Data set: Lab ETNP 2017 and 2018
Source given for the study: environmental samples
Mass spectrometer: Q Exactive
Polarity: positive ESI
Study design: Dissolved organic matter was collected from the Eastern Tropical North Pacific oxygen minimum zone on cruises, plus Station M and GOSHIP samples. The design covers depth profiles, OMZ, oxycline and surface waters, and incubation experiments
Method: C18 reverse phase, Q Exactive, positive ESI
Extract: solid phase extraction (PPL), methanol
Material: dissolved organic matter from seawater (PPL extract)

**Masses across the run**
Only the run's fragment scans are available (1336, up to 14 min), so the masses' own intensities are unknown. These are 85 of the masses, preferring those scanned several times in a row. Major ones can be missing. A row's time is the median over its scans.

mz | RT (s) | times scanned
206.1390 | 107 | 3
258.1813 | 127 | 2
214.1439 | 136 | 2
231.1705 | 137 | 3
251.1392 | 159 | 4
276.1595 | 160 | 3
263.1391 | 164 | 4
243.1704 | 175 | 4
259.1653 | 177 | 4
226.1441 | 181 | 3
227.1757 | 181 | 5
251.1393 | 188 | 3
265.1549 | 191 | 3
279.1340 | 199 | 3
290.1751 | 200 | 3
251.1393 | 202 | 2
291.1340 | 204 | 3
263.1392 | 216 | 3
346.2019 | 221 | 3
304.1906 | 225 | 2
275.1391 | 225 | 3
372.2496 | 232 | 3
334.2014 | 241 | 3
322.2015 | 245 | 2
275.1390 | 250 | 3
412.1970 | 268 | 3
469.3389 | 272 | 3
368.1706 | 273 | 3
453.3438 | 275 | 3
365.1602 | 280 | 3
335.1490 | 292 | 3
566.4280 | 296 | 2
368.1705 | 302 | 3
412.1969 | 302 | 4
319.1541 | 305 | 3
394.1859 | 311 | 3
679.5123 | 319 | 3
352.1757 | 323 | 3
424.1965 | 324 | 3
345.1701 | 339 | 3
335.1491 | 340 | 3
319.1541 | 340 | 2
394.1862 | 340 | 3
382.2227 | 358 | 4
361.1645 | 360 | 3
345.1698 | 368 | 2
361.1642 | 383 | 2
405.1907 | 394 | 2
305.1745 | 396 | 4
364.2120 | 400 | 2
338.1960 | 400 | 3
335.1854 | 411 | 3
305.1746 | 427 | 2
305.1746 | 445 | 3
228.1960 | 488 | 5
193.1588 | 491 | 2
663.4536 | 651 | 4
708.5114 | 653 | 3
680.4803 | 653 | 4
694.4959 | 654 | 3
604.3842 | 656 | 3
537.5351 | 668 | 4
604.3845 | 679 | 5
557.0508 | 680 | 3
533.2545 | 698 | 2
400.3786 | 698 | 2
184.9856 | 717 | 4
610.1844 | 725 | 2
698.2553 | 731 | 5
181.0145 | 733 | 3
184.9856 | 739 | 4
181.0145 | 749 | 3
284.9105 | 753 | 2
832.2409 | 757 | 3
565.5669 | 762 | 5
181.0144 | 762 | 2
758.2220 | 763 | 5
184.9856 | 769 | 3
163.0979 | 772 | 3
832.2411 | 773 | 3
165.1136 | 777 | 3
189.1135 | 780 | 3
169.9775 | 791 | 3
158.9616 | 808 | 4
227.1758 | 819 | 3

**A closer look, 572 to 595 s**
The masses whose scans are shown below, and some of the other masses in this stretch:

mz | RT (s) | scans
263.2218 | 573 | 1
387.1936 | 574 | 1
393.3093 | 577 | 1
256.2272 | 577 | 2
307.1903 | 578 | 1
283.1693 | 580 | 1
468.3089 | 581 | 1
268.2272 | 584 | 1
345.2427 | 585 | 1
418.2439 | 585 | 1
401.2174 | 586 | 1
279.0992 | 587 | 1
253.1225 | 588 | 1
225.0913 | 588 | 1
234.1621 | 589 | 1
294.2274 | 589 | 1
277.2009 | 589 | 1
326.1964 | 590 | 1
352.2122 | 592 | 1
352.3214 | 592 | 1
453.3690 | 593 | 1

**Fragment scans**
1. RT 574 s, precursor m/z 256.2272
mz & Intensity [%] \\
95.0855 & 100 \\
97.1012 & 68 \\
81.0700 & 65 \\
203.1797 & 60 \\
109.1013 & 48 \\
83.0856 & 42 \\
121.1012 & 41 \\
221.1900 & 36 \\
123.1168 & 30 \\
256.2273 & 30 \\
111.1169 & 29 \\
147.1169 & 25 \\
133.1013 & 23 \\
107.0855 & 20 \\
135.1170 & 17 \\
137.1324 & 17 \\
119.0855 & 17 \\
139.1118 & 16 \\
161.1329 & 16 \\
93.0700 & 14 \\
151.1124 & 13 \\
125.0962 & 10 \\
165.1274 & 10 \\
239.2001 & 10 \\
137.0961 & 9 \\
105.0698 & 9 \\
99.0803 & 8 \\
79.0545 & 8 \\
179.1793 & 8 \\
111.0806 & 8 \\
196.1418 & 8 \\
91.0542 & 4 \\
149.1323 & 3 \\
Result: Composition C15H30NO2+; not identified further. Confidence 0.99.

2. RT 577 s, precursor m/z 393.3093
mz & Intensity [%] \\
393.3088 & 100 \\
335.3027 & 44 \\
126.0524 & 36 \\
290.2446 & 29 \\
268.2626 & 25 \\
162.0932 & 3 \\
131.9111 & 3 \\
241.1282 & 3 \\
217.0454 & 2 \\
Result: [M+Na]+ of C21H42N2O3; probably Myristamidopropyl betaine, CCCCCCCCCCCCCC(=O)NCCC[N+](C)(C)CC(=O)[O-] or a near isomer. Confidence 0.74.

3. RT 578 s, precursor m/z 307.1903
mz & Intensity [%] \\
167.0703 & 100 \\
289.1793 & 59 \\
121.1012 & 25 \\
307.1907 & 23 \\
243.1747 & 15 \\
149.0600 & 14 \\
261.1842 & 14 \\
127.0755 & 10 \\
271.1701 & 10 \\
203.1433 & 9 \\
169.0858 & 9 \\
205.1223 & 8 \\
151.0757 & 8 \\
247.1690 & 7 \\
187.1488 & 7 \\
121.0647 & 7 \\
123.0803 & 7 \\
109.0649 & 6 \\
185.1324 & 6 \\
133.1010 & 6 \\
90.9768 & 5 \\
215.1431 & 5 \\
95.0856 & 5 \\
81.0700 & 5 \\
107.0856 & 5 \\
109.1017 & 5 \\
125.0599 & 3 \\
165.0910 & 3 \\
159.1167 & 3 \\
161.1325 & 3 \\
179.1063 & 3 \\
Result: Fragments: 289.1793 C18H25O3+, 167.0703 C9H11O3+. Composition C18H27O4+; not identified further. Confidence 1.00.

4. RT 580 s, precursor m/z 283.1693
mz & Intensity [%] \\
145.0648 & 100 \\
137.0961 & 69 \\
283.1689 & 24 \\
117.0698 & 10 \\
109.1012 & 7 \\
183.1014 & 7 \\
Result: C19H23O2+; most likely C19H22O2 as [M+H]+. No structure assigned. Confidence 0.90.

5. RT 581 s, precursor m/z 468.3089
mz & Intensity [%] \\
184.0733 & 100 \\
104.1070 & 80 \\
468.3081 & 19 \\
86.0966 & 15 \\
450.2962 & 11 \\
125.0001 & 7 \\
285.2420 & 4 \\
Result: Assigned ions: 450.2962 C22H45NO6P+, 184.0733 C5H15NO4P+, 104.1070 C5H14NO+, 86.0966 C5H12N+. Level 3: LPC 14:0 | C22H46NO7P | [M+H]+.

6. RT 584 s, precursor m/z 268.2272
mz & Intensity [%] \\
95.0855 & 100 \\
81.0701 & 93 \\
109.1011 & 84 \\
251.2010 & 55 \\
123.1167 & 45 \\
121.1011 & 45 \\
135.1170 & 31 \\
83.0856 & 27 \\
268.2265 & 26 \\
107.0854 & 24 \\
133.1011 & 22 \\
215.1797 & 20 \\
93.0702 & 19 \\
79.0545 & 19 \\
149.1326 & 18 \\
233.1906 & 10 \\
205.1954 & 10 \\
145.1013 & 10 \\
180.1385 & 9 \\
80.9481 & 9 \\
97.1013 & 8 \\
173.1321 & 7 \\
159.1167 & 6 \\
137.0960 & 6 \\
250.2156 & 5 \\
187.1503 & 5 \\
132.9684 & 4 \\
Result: Composition C16H30NO2+; not identified further. Confidence 0.97.

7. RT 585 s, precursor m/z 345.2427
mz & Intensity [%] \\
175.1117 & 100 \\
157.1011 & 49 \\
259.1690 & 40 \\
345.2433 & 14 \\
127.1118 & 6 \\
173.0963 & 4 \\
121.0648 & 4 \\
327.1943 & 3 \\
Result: Assigned ions: 175.1117 C12H15O+, 157.1011 C12H13+. Composition C22H33O3+; not identified further. Confidence 0.98.

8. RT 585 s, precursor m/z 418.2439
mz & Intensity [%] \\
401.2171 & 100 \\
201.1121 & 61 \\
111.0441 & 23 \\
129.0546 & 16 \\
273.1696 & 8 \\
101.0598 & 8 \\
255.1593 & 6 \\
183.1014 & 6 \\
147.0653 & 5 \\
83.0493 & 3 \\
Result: Composition C20H36NO8+; not identified further. Confidence 1.00.

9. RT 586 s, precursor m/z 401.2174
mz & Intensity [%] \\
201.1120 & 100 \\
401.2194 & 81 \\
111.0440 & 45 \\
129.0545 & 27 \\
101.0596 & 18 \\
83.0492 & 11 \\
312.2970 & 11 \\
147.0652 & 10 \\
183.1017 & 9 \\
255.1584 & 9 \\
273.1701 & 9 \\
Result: Composition C20H33O8+; not identified further. Confidence 1.00.

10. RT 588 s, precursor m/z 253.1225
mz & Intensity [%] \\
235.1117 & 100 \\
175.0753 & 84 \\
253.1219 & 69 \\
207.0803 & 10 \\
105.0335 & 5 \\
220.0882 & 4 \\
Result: C17H17O2+; most likely C17H16O2 as [M+H]+. No structure assigned. Confidence 0.99.

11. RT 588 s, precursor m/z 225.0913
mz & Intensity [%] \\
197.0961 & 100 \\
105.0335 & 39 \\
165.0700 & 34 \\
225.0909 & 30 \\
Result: Losses from the precursor: CO to 197.0961, C2H4O2 to 165.0700. Tentatively methyl 2-hydroxy-2,2-diphenylacetate, COC(=O)C(O)(c1ccccc1)c1ccccc1 (C15H14O3, [M+H-H2O]+). Confidence 0.69.
Structure candidates for C15H14O3 [M+H-H2O]+, most likely first:
- methyl 2-hydroxy-2,2-diphenylacetate, COC(=O)C(O)(c1ccccc1)c1ccccc1, p=0.69
- something else, p=0.31

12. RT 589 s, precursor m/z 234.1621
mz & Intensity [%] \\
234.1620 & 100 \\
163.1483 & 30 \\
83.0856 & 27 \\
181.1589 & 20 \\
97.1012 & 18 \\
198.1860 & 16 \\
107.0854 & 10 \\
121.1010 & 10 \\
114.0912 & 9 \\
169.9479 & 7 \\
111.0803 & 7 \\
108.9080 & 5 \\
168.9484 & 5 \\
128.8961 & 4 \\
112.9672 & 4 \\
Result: Losses from the precursor: HCl to 198.1860. Fragment formulas: 198.1860 C12H24NO+, 97.1012 C7H13+, 83.0856 C6H11+. Best ion formula, uncertain: C12H25ClNO+. Confidence 0.79.

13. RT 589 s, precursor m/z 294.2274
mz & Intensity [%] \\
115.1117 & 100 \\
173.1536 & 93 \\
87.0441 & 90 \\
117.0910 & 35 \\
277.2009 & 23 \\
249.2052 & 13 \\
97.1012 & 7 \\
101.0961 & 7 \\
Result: C14H32NO5+; most likely C14H28O5 as [M+NH4]+. No structure assigned. Confidence 0.98.
Structure candidates for C14H28O5 [M+NH4]+, most likely first:
- 2-[2-(2-butoxypropoxy)propoxy]propyl formate, CCCCOC(C)COC(C)COC(C)COC=O, p=0.09
- CCCCOCC(C)OCC(C)OCC(C)OC=O (in silico), p=0.07
- CCCCOCCCOCCCOCCCOC=O (in silico), p=0.03
- 2-[2-(2-butan-2-yloxypropoxy)propoxy]propyl formate, CCC(C)OC(C)COC(C)COC(C)COC=O, p=0.03
- something else, p=0.78

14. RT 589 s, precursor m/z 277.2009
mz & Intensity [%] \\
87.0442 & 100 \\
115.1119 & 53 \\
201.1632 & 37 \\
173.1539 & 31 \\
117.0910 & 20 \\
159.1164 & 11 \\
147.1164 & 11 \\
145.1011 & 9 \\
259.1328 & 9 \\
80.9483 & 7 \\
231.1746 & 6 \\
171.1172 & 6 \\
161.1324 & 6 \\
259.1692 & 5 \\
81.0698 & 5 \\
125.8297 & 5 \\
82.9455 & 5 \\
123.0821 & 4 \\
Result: Comes out with scan 13, and together they fit one molecule, C14H28O5, as [M+NH4]+ there and [M+H]+ here. So this ion is probably C14H29O5+.

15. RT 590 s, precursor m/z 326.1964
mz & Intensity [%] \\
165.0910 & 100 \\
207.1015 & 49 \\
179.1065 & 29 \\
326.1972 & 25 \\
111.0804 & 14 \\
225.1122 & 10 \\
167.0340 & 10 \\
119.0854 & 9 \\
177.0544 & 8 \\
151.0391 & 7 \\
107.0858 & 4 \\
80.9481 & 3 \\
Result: Composition C17H28NO5+; not identified further. Confidence 0.92.

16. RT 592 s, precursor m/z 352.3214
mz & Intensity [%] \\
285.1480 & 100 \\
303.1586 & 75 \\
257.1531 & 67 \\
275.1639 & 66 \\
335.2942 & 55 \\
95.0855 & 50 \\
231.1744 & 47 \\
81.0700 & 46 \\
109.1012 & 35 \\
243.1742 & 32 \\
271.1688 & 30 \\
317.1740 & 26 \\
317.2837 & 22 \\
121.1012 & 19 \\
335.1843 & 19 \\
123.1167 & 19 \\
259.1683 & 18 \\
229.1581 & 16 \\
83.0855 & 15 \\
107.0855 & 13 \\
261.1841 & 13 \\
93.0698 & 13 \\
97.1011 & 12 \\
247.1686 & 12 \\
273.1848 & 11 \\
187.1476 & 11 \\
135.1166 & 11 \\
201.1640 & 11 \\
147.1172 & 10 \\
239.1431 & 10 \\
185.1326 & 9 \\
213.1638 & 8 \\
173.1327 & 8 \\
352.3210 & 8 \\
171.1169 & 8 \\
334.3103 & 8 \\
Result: Losses from the precursor: NH3 to 335.2942, H2O + NH3 to 317.2837. Assigned product ions: 335.2942 C22H39O2+, 95.0855 C7H11+, 81.0700 C6H9+. C22H42NO2+; most likely C22H38O2 as [M+NH4]+. No structure assigned. Some main peaks are unassigned, so the spectrum may be mixed.

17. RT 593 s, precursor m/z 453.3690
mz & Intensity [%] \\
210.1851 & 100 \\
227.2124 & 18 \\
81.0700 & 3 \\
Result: Fragment formulas: 227.2124 C13H27N2O+, 210.1851 C13H24NO+. Best ion formula, uncertain: C26H49N2O4+. Confidence 0.85.
Structure candidates for C26H48N2O4 [M+H]+, most likely first:
- CCCCC(CC)COC(=O)C(C)(CC)CC(C)(CC(C)N1CCCC1=O)C(=O)NCC, p=0.18
- CCC1CC(=O)C(C)(C)C(=O)C(C)CC(C)(OC)CC(C)CNC(C)C2NC(C)OC12C, p=0.05
- CCCCC(CC(=O)N1C(C(C)(C)C)COC1(C)C)C(=O)N1C(C(C)(C)C)COC1(C)C, p=0.04
- CCCCC(CC)COC(=O)C(C)(CC)CC(C)(CC(C)N1CCCC1=O)C(=O)N(C)C, p=0.04
- something else, p=0.69

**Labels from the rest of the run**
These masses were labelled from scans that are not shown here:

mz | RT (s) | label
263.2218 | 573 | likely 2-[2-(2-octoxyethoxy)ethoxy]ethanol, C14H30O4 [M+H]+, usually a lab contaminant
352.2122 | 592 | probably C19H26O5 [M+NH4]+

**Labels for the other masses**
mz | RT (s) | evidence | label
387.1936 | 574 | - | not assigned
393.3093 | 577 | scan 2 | likely Myristamidopropyl betaine or an isomer, C21H42N2O3 [M+Na]+, usually a lab contaminant
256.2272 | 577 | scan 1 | C15H30NO2+
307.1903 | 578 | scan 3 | C18H27O4+
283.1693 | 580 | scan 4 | probably C19H22O2 [M+H]+
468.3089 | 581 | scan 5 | LPC 14:0, C22H46NO7P [M+H]+
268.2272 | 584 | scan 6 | C16H30NO2+
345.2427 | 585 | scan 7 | C22H33O3+
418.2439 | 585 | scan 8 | C20H36NO8+
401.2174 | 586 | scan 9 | C20H33O8+
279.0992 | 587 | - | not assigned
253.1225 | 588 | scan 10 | probably C17H16O2 [M+H]+
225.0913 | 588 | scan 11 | tentatively methyl 2-hydroxy-2,2-diphenylacetate, C15H14O3 [M+H-H2O]+
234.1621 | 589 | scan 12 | tentatively C12H25ClNO+
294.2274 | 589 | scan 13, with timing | probably [M+NH4]+ of the molecule that gives 277.2009 (C14H28O5)
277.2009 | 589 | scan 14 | probably C14H28O5 [M+H]+
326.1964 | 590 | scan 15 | C17H28NO5+
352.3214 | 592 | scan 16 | probably C22H38O2 [M+NH4]+ (the spectrum may be mixed)
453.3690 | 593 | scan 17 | tentatively C26H49N2O4+

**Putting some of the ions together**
- At 589 s, 2 masses probably come from one molecule, C14H28O5: 277.2009 [M+H]+ and 294.2274 [M+NH4]+.